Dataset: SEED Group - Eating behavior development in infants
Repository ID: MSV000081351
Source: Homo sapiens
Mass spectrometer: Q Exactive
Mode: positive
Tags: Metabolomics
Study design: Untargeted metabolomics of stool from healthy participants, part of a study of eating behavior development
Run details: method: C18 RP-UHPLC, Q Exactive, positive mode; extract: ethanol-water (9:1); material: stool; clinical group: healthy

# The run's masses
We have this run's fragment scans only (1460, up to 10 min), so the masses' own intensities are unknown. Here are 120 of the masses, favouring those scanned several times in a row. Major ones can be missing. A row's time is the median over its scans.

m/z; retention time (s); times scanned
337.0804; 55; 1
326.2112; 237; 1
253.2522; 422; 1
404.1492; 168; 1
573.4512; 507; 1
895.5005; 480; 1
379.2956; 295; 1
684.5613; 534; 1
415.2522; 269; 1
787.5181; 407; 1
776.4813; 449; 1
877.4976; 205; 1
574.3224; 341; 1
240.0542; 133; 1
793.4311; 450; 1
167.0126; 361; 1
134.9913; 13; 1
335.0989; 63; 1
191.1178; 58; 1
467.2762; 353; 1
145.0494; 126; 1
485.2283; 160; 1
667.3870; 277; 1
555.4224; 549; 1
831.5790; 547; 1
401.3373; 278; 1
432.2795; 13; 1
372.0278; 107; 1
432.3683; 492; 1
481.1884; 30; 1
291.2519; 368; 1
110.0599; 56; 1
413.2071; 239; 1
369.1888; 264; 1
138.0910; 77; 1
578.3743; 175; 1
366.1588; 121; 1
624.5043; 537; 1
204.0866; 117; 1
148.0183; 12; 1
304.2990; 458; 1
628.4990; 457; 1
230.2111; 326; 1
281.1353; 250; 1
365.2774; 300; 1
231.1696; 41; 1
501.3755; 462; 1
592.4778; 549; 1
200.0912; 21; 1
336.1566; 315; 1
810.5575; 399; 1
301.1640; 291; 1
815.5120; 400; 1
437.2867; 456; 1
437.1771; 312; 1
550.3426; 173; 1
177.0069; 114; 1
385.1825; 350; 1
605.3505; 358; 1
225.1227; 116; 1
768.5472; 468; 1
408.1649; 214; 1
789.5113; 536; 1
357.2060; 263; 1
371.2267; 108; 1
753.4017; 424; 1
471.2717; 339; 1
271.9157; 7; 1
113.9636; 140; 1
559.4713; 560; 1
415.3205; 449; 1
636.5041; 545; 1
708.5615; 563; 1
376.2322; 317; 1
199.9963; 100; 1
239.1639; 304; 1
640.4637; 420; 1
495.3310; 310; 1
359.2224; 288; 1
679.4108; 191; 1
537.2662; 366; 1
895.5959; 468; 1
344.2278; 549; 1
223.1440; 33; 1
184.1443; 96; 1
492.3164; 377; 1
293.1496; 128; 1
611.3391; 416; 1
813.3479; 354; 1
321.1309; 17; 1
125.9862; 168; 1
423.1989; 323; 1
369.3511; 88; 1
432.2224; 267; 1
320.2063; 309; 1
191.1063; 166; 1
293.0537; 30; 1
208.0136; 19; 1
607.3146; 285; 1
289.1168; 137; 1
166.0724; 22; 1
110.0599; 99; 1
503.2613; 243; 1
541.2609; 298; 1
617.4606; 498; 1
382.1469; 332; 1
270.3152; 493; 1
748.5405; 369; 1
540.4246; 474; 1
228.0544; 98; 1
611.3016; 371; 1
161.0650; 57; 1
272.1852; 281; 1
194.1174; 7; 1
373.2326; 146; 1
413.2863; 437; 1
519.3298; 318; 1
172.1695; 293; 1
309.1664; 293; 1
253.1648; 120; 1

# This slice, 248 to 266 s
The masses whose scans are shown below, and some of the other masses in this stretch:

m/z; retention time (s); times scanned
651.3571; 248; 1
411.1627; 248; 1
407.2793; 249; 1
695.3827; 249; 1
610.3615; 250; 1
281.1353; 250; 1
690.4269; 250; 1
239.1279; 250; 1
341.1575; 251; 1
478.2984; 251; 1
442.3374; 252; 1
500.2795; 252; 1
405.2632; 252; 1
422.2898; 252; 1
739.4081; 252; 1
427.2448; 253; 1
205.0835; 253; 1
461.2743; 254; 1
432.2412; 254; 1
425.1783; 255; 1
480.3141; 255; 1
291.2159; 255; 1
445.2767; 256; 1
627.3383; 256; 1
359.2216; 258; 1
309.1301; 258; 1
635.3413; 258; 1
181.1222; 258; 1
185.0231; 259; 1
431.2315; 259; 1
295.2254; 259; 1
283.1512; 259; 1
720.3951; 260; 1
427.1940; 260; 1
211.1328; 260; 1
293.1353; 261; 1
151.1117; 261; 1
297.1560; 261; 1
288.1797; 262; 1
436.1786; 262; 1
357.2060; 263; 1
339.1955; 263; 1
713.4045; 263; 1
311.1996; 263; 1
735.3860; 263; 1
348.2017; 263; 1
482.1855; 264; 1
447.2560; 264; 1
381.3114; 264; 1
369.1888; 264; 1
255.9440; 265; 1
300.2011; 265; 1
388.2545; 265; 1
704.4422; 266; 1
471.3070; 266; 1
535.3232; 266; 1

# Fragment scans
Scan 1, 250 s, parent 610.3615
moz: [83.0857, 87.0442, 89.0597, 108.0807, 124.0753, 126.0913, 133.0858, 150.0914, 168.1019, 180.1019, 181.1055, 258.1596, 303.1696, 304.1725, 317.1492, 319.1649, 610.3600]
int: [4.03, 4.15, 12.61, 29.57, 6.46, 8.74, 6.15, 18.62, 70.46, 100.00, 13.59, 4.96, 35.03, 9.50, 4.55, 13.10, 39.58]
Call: Tentative composition C33H48N5O6+.
Fragment ions: 83.0857 C6H11+; 87.0442 C4H7O2+; 108.0807 C7H10N+; 124.0753 C7H10NO+; 126.0913 C7H12NO+; 150.0914 C9H12NO+; 168.1019 C9H14NO2+; 180.1019 C10H14NO2+; 258.1596 C15H20N3O+; 303.1696 C17H23N2O3+; 317.1492 C17H21N2O4+; 319.1649 C17H23N2O4+; 610.3600 C33H48N5O6+ (precursor)

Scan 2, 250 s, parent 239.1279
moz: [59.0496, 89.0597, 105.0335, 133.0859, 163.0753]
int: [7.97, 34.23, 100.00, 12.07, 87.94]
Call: Ion C13H19O4+, likely [M+H]+ of C13H18O4; structure open.
Candidates for C13H18O4 [M+H]+, with the chance of each: 2-[2-(2-methoxyethoxy)ethoxy]-1-phenylethanone, COCCOCCOCC(=O)c1ccccc1: 0.14; 1-(2-hydroxypropoxy)propan-2-yl benzoate, CC(O)COCC(C)OC(=O)c1ccccc1: 0.09; none of these: 0.77
Fragment ions: 59.0496 C3H7O+; 89.0597 C4H9O2+; 105.0335 C7H5O+; 163.0753 C10H11O2+

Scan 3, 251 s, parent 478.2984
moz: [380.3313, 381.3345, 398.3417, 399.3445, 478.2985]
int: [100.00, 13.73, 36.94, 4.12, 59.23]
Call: Tentative composition C27H44NO4S+. Likely class: Steroids and steroid derivatives.
Fragment ions: 380.3313 C27H42N+; 398.3417 C27H44NO+; 478.2985 C27H44NO4S+ (precursor)

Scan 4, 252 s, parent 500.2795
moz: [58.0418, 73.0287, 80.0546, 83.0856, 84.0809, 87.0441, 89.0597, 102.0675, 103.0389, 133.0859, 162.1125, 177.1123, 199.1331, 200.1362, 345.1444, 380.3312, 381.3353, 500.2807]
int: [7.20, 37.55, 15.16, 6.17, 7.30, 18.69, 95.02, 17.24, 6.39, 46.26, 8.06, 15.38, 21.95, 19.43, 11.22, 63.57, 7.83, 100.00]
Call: Tentative composition C27H43NNaO4S+. This ion alone may not settle the call.
Fragment ions: 73.0287 C3H5O2+; 83.0856 C6H11+; 84.0809 C5H10N+; 87.0441 C4H7O2+; 103.0389 C4H7O3+; 162.1125 C7H16NO3+; 199.1331 C11H19O3+; 500.2807 C27H43NNaO4S+ (precursor)

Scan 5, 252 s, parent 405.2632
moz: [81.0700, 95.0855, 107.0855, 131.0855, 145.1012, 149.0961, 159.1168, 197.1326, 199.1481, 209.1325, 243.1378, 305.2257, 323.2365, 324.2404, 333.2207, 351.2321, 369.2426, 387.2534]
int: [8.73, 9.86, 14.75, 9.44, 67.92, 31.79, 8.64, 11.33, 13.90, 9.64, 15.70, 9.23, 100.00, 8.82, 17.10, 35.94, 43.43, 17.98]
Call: Composition C24H37O5+; not identified further. Likely class: Steroids and steroid derivatives.
Fragment ions: 81.0700 C6H9+; 95.0855 C7H11+; 107.0855 C8H11+; 131.0855 C10H11+; 145.1012 C11H13+; 149.0961 C10H13O+; 159.1168 C12H15+; 197.1326 C15H17+; 199.1481 C15H19+; 209.1325 C16H17+; 243.1378 C16H19O2+; 305.2257 C23H29+; 323.2365 C23H31O+; 333.2207 C24H29O+; 351.2321 C24H31O2+; 369.2426 C24H33O3+; 387.2534 C24H35O4+

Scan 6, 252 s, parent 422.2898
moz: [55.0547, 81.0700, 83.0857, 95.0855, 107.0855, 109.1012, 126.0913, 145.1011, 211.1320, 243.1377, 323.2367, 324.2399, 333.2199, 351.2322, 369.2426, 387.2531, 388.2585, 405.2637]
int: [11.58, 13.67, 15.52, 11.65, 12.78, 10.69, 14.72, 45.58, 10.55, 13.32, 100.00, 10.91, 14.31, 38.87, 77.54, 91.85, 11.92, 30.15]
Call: Composition C24H40NO5+; not identified further. Likely class: Steroids and steroid derivatives.
Fragment ions: 55.0547 C4H7+; 81.0700 C6H9+; 83.0857 C6H11+; 95.0855 C7H11+; 107.0855 C8H11+; 109.1012 C8H13+; 145.1011 C11H13+; 211.1320 C12H19O3+; 323.2367 C23H31O+; 333.2199 C24H29O+; 351.2322 C24H31O2+; 369.2426 C24H33O3+; 387.2531 C24H35O4+; 405.2637 C24H37O5+

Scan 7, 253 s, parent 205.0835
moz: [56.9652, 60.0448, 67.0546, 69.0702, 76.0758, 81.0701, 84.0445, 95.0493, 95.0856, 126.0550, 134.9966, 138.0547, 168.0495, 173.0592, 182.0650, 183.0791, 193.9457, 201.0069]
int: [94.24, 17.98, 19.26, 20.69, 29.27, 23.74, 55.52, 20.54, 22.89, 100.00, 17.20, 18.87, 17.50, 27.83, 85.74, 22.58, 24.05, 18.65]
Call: Fragments with one fitting formula: 126.0550 C6H8NO2+, 95.0856 C7H11+, 95.0493 C6H7O+, 84.0445 C4H6NO+, 81.0701 C6H9+, 76.0758 C3H10NO+, 69.0702 C5H9+, 67.0546 C5H7+, 60.0448 C2H6NO+. No confident formula. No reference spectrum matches.

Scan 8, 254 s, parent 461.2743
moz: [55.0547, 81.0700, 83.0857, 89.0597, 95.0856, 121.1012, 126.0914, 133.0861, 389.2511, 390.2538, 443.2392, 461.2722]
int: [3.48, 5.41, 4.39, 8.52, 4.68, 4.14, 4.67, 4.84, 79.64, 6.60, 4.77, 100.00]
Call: Ion C21H42NaO9+, likely [M+Na]+ of C21H42O9; structure open. This scan alone may not settle the call.
Candidates for C21H42O9 [M+Na]+, with the chance of each: CCCCCCOCCOCCOCCOCCOCCOCCOCCC(=O)O: 0.28; CC(O)COC(C)COC(C)COC(C)COC(C)COC(C)COCCC(=O)O: 0.12; none of these: 0.60
Fragment ions: 55.0547 C4H7+; 81.0700 C6H9+; 83.0857 C6H11+; 89.0597 C4H9O2+; 95.0856 C7H11+; 121.1012 C9H13+; 389.2511 C18H38NaO7+; 461.2722 C21H42NaO9+ (precursor)

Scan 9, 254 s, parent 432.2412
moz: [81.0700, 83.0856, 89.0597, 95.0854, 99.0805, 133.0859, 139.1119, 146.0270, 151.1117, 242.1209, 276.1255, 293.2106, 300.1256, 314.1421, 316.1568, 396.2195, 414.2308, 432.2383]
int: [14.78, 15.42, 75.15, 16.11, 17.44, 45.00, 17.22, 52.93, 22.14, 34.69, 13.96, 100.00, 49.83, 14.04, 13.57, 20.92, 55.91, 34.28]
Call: Ion C21H38NO6S+, likely [M+H]+ of C21H37NO6S; structure open.
Fragment ions: 81.0700 C6H9+; 83.0856 C6H11+; 95.0854 C7H11+; 99.0805 C6H11O+; 139.1119 C9H15O+; 146.0270 C5H8NO2S+; 151.1117 C10H15O+; 242.1209 C12H20NO2S+; 276.1255 C12H22NO4S+; 293.2106 C18H29O3+; 300.1256 C14H22NO4S+; 314.1421 C15H24NO4S+; 316.1568 C15H26NO4S+; 396.2195 C21H34NO4S+; 414.2308 C21H36NO5S+; 432.2383 C21H38NO6S+ (precursor)

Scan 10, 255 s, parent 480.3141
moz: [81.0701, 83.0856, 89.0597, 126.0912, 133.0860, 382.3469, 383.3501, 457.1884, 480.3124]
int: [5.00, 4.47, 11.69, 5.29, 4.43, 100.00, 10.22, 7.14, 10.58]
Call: Tentative composition C27H46NO4S+.
Fragment ions: 81.0701 C6H9+; 83.0856 C6H11+; 126.0912 C7H12NO+; 382.3469 C27H44N+; 480.3124 C27H46NO4S+ (precursor)

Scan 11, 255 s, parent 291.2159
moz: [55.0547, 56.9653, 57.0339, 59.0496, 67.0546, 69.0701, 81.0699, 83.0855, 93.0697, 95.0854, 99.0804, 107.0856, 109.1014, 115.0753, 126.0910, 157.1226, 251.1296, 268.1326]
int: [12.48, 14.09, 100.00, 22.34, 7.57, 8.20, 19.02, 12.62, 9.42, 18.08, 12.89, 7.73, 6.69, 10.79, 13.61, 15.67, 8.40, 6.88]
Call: Ion C15H31O5+, likely [M+H]+ of C15H30O5; structure open.
Candidates for C15H30O5 [M+H]+, with the chance of each: C=CCOCC(C)OCC(C)OCC(C)OCC(C)O: 0.38; 2-[2-[2-(2-prop-2-enoxypropoxy)propoxy]propoxy]propan-1-ol, C=CCOC(C)COC(C)COC(C)COC(C)CO: 0.23; C=CCOCC(CC)(CO)COCC(CC)(CO)CO: 0.03; none of these: 0.36
Fragment ions: 55.0547 C4H7+; 57.0339 C3H5O+; 59.0496 C3H7O+; 67.0546 C5H7+; 69.0701 C5H9+; 81.0699 C6H9+; 83.0855 C6H11+; 93.0697 C7H9+; 95.0854 C7H11+; 99.0804 C6H11O+; 107.0856 C8H11+; 109.1014 C8H13+; 115.0753 C6H11O2+; 157.1226 C9H17O2+

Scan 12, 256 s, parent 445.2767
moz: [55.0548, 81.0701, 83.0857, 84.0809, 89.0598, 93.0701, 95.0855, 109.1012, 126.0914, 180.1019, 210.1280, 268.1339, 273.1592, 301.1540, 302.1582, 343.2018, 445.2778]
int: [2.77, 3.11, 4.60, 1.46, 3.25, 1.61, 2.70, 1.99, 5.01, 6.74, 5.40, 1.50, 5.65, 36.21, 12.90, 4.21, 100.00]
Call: Composition C21H42NaO8+; not identified further. This ion alone may not settle the call.

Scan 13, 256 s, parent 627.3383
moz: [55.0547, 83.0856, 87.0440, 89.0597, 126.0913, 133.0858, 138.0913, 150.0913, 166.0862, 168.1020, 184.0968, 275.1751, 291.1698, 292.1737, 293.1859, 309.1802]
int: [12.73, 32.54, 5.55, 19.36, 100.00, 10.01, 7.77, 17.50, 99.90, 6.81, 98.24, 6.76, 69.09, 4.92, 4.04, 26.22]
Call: Tentative composition C33H47N4O8+. Likely class: Tetrapyrroles and derivatives.
Fragment ions: 55.0547 C4H7+; 83.0856 C6H11+; 87.0440 C4H7O2+; 126.0913 C7H12NO+; 138.0913 C8H12NO+; 150.0913 C9H12NO+; 166.0862 C9H12NO2+; 168.1020 C9H14NO2+; 184.0968 C9H14NO3+; 275.1751 C16H23N2O2+; 291.1698 C16H23N2O3+; 293.1859 C16H25N2O3+; 309.1802 C16H25N2O4+

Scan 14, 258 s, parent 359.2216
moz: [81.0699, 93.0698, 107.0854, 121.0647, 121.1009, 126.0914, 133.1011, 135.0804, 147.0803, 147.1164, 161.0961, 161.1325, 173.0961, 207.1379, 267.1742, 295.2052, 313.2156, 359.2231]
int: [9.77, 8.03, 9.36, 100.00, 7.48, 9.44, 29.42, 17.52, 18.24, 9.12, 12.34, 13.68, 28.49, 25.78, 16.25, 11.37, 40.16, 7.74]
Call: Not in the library, but it fragments like Methandrostenolone (CC12C=CC(=O)C=C1CCC1C2CCC2(C)C1CCC2(C)O) offset by +58.0055 = +C2H2O2. Formula C22H30O4, [M+H]+. The formula is firmer than the structure.
Fragment ions: 81.0699 C6H9+; 93.0698 C7H9+; 107.0854 C8H11+; 121.0647 C8H9O+; 121.1009 C9H13+; 135.0804 C9H11O+; 147.0803 C10H11O+; 147.1164 C11H15+; 161.0961 C11H13O+; 161.1325 C12H17+; 173.0961 C12H13O+; 207.1379 C13H19O2+; 359.2231 C22H31O4+ (precursor)

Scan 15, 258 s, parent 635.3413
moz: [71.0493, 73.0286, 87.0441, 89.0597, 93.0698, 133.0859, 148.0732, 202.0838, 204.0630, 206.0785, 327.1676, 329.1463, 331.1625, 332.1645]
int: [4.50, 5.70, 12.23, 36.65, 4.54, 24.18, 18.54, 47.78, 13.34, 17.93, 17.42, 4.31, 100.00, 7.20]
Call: Fragments with one fitting formula: 89.0597 C4H9O2+, 87.0441 C4H7O2+, 73.0286 C3H5O2+. No confident formula. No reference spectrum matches.

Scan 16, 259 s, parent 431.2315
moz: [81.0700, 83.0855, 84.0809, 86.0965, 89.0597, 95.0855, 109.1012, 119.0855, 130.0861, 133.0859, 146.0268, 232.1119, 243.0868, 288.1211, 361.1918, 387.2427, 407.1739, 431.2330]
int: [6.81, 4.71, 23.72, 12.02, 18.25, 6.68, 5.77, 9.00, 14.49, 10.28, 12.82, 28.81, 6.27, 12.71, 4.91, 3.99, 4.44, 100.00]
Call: Neutral losses: CO2 to 387.2427. Fragments with one fitting formula: 119.0855 C9H11+, 109.1012 C8H13+, 95.0855 C7H11+, 89.0597 C4H9O2+, 86.0965 C5H12N+, 84.0809 C5H10N+, 83.0855 C6H11+, 81.0700 C6H9+. No confident formula. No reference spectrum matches.

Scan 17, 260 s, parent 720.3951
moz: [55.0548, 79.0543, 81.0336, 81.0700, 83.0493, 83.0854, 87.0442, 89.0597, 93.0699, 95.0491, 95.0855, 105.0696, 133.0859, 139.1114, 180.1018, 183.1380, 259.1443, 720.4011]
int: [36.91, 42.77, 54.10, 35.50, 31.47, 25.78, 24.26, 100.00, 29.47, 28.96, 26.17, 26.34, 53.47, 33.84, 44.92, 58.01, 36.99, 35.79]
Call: Fragments with one fitting formula: 105.0696 C8H9+, 95.0855 C7H11+, 95.0491 C6H7O+, 93.0699 C7H9+, 89.0597 C4H9O2+, 87.0442 C4H7O2+, 83.0854 C6H11+, 83.0493 C5H7O+, 81.0700 C6H9+, 81.0336 C5H5O+, 79.0543 C6H7+, 55.0548 C4H7+. Formula candidates: C38H58NO12+ 0.48. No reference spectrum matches.

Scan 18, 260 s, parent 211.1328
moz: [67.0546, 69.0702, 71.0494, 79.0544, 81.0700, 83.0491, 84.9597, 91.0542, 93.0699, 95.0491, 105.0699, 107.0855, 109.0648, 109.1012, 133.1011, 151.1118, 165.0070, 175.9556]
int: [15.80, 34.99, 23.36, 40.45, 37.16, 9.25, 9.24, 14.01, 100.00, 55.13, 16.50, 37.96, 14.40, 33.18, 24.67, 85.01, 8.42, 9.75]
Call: Composition C12H19O3+; not identified further.
Fragment ions: 67.0546 C5H7+; 69.0702 C5H9+; 71.0494 C4H7O+; 79.0544 C6H7+; 81.0700 C6H9+; 83.0491 C5H7O+; 91.0542 C7H7+; 93.0699 C7H9+; 95.0491 C6H7O+; 105.0699 C8H9+; 107.0855 C8H11+; 109.0648 C7H9O+; 109.1012 C8H13+; 151.1118 C10H15O+

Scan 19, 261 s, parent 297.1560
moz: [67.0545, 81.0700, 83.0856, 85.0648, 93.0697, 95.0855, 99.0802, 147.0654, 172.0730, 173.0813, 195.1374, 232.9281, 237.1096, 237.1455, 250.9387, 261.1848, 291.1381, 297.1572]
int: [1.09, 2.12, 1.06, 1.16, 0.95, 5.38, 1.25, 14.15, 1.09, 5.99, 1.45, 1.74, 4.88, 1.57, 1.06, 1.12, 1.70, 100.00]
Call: Fragments with one fitting formula: 95.0855 C7H11+, 93.0697 C7H9+, 85.0648 C5H9O+, 83.0856 C6H11+, 81.0700 C6H9+, 67.0545 C5H7+. Formula candidates: C13H21N4O4+ 0.14. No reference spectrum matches.

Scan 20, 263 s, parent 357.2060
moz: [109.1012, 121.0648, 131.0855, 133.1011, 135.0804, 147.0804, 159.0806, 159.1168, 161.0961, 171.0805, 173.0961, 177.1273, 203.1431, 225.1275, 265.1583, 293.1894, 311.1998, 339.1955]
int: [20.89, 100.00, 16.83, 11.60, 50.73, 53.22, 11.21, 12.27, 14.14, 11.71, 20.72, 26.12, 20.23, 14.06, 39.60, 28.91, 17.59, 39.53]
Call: Ion C22H29O4+, likely [M+H]+ of C22H28O4; structure open. Likely class: Steroids and steroid derivatives.
Candidates for C22H28O4 [M+H]+, with the chance of each: CC(C(=O)O)C1CCC2C3CCC4=CC(=O)C=CC4(C)C3C(=O)CC12C: 0.08; CC1CC2C3CCC4=CC(=O)C=CC4(C)C3CCC2(C)C1C(=O)C(=O)O: 0.05; CC(C(=O)O)C1CCC2C3CCC4=CC(=O)C=CC4(C)C3CC(=O)C12C (in silico): 0.05; CC1CC2C3CCC4=CC(=O)C=CC4(C)C34OC4CC2(C)C1C(=O)CO: 0.04; none of these: 0.78
Fragment ions: 109.1012 C8H13+; 121.0648 C8H9O+; 131.0855 C10H11+; 135.0804 C9H11O+; 147.0804 C10H11O+; 159.0806 C11H11O+; 159.1168 C12H15+; 161.0961 C11H13O+; 171.0805 C12H11O+; 173.0961 C12H13O+; 177.1273 C12H17O+; 203.1431 C14H19O+; 225.1275 C16H17O+; 265.1583 C19H21O+; 293.1894 C21H25O+; 311.1998 C21H27O2+; 339.1955 C22H27O3+

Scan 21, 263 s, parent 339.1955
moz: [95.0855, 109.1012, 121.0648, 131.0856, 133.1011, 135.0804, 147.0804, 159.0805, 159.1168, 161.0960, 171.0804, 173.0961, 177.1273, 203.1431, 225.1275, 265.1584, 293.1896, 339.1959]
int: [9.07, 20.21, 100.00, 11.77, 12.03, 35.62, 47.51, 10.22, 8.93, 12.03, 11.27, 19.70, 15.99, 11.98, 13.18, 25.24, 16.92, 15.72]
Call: Appears at about the same time as scan 20, and the two masses fit one molecule, C22H28O4, as [M+H]+ there and [M+H-H2O]+ here. So this ion is probably C22H27O3+.
Fragment ions: 95.0855 C7H11+; 109.1012 C8H13+; 121.0648 C8H9O+; 131.0856 C10H11+; 135.0804 C9H11O+; 147.0804 C10H11O+; 159.0805 C11H11O+; 159.1168 C12H15+; 161.0960 C11H13O+; 171.0804 C12H11O+; 173.0961 C12H13O+; 177.1273 C12H17O+; 225.1275 C16H17O+; 265.1584 C19H21O+; 293.1896 C21H25O+; 339.1959 C22H27O3+ (precursor)

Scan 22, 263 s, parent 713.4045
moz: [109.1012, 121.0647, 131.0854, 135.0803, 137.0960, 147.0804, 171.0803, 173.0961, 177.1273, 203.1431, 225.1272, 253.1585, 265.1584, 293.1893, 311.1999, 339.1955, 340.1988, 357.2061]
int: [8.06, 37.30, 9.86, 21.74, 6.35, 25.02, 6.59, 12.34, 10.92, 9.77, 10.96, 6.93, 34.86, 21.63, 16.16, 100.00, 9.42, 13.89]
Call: Comes out with scan 20, and together they fit one molecule, C22H28O4, as [M+H]+ there and [2M+H]+ here. The ion is then C44H57O8+.
Fragment ions: 109.1012 C8H13+; 121.0647 C8H9O+; 131.0854 C10H11+; 135.0803 C9H11O+; 137.0960 C9H13O+; 147.0804 C10H11O+; 171.0803 C12H11O+; 173.0961 C12H13O+; 177.1273 C12H17O+; 203.1431 C14H19O+; 225.1272 C16H17O+; 253.1585 C18H21O+; 265.1584 C19H21O+; 293.1893 C21H25O+; 311.1999 C21H27O2+; 339.1955 C22H27O3+; 357.2061 C22H29O4+

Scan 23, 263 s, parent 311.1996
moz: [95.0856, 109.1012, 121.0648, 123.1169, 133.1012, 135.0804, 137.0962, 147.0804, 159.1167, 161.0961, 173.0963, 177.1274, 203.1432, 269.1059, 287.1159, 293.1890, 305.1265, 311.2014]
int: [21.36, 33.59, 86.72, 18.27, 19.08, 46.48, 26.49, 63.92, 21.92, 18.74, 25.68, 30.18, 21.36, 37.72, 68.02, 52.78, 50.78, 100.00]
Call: Composition C21H27O2+; not identified further. Likely class: Steroids and steroid derivatives. May be an in-source fragment.
Fragment ions: 95.0856 C7H11+; 109.1012 C8H13+; 121.0648 C8H9O+; 123.1169 C9H15+; 135.0804 C9H11O+; 137.0962 C9H13O+; 147.0804 C10H11O+; 159.1167 C12H15+; 161.0961 C11H13O+; 173.0963 C12H13O+; 177.1274 C12H17O+; 203.1432 C14H19O+; 293.1890 C21H25O+; 311.2014 C21H27O2+ (precursor)

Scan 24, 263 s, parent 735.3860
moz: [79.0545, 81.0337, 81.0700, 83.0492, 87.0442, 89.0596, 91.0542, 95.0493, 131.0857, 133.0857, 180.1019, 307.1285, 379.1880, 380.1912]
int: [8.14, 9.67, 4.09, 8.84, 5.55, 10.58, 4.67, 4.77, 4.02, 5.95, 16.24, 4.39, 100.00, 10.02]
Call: Comes out with scan 20, and together they fit one molecule, C22H28O4, as [M+H]+ there and [2M+Na]+ here. So this ion is probably C44H56NaO8+.
Fragment ions: 79.0545 C6H7+; 81.0337 C5H5O+; 81.0700 C6H9+; 83.0492 C5H7O+; 87.0442 C4H7O2+; 91.0542 C7H7+; 95.0493 C6H7O+; 131.0857 C10H11+; 379.1880 C22H28NaO4+

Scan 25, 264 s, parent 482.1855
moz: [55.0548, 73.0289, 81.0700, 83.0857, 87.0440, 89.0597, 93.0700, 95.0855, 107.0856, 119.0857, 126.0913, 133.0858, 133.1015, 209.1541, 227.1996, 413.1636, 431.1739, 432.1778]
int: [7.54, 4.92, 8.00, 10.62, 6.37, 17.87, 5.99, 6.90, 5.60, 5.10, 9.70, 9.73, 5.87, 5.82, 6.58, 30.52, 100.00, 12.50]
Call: Formula candidates: C19H32NO13+ 0.90. If C19H32NO13+: assigned product ions: 413.1636 C16H29O12+, 227.1996 C14H27O2+, 209.1541 C13H21O2+, 119.0857 C9H11+, 107.0856 C8H11+, 95.0855 C7H11+, 93.0700 C7H9+, 89.0597 C4H9O2+, 87.0440 C4H7O2+, 83.0857 C6H11+, 81.0700 C6H9+, 73.0289 C3H5O2+, 55.0548 C4H7+. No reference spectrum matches.

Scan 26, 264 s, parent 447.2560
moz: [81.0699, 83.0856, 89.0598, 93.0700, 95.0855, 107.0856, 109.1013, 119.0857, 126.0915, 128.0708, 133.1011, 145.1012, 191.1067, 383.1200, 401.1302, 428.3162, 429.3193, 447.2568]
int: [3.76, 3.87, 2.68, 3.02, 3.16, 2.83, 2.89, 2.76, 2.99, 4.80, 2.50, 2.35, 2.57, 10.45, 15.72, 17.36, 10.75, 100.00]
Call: Composition C20H40NaO9+; not identified further. This ion alone may not settle the call.

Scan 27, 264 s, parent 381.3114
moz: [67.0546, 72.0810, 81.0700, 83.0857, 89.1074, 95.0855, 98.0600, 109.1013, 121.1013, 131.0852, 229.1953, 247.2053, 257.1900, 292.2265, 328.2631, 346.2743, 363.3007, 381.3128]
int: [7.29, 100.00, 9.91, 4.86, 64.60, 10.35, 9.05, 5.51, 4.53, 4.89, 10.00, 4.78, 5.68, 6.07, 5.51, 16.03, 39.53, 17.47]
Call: Ion C22H41N2O3+, likely [M+H]+ of C22H40N2O3; structure open.
Candidates for C22H40N2O3 [M+H]+, with the chance of each: CCCCCC(O)C=CC1CCC(=O)C1CCCCC(=O)NCCCCN (in silico): 0.11; none of these: 0.89
Fragment ions: 67.0546 C5H7+; 72.0810 C4H10N+; 81.0700 C6H9+; 83.0857 C6H11+; 89.1074 C4H13N2+; 95.0855 C7H11+; 98.0600 C5H8NO+; 109.1013 C8H13+; 121.1013 C9H13+; 131.0852 C10H11+; 247.2053 C17H27O+; 292.2265 C18H30NO2+; 328.2631 C22H34NO+; 346.2743 C22H36NO2+; 363.3007 C22H39N2O2+; 381.3128 C22H41N2O3+ (precursor)

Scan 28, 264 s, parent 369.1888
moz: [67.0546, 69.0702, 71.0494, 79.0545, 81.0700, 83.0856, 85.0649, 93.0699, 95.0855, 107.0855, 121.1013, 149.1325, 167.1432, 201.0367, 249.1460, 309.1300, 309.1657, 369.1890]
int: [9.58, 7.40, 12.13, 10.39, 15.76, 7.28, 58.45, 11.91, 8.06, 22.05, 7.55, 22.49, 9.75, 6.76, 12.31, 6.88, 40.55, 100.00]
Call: Ion C17H30NaO7+, likely [M+Na]+ of C17H30O7; structure open.
Fragment ions: 67.0546 C5H7+; 69.0702 C5H9+; 71.0494 C4H7O+; 79.0545 C6H7+; 81.0700 C6H9+; 83.0856 C6H11+; 85.0649 C5H9O+; 93.0699 C7H9+; 95.0855 C7H11+; 107.0855 C8H11+; 121.1013 C9H13+; 149.1325 C11H17+; 167.1432 C11H19O+; 201.0367 C6H10NaO6+; 249.1460 C13H22NaO3+; 309.1300 C14H22NaO6+; 309.1657 C15H26NaO5+; 369.1890 C17H30NaO7+ (precursor)

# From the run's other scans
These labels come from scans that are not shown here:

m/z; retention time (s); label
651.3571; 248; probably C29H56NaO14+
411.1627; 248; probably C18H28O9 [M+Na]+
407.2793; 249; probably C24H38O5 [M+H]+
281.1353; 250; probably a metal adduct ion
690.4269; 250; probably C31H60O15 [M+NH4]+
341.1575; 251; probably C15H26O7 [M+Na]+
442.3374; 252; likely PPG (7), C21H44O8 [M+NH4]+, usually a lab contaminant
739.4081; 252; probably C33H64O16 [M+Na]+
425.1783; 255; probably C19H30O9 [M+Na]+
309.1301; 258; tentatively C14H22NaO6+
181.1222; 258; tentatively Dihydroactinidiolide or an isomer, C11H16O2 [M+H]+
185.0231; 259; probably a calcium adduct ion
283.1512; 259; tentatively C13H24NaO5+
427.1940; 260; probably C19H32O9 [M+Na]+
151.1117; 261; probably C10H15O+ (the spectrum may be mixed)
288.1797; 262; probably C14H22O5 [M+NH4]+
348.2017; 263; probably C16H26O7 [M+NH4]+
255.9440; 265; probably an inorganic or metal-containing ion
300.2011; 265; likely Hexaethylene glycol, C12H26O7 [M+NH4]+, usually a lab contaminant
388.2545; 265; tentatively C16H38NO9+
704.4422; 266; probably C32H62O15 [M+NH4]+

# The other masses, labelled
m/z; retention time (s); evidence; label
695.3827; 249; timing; probably [M+Na]+ of the molecule that gives 690.4269 (C31H60O15)
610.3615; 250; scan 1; tentatively C33H48N5O6+
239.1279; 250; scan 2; probably C13H18O4 [M+H]+
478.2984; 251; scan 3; tentatively C27H44NO4S+
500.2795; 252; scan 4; tentatively C27H43NNaO4S+
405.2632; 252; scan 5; C24H37O5+
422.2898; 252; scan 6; C24H40NO5+
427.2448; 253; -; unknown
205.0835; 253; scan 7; unknown
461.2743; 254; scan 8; probably C21H42O9 [M+Na]+
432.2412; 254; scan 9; probably C21H37NO6S [M+H]+
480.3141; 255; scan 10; tentatively C27H46NO4S+
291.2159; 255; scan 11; probably C15H30O5 [M+H]+
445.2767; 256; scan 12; probably C21H42NaO8+
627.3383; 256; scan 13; tentatively C33H47N4O8+
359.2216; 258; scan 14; probably C22H30O4 [M+H]+
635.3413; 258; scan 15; unknown
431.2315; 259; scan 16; unknown
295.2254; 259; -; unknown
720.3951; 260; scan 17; unknown
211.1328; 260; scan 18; C12H19O3+
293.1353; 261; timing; probably [M+Na]+ of the molecule that gives 288.1797 (C14H22O5)
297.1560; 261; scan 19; unknown
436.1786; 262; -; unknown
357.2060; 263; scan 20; probably C22H28O4 [M+H]+
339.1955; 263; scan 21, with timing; probably [M+H-H2O]+ of the molecule that gives 357.2060 (C22H28O4)
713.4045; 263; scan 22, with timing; probably [2M+H]+ of the molecule that gives 357.2060 (C22H28O4)
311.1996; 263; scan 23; C21H27O2+
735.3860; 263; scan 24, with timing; probably [2M+Na]+ of the molecule that gives 357.2060 (C22H28O4)
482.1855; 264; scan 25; unknown
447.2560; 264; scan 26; probably C20H40NaO9+
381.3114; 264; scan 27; probably C22H40N2O3 [M+H]+
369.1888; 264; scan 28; probably C17H30O7 [M+Na]+
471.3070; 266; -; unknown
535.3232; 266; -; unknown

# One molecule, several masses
- At 250 s, 2 masses probably come from one molecule, C31H60O15: 690.4269 [M+NH4]+ and 695.3827 [M+Na]+.
- At 262 s, 2 masses probably come from one molecule, C14H22O5: 288.1797 [M+NH4]+ and 293.1353 [M+Na]+.
- At 263 s, 4 masses probably come from one molecule, C22H28O4: 357.2060 [M+H]+, 339.1955 [M+H-H2O]+, 713.4045 [2M+H]+ and 735.3860 [2M+Na]+.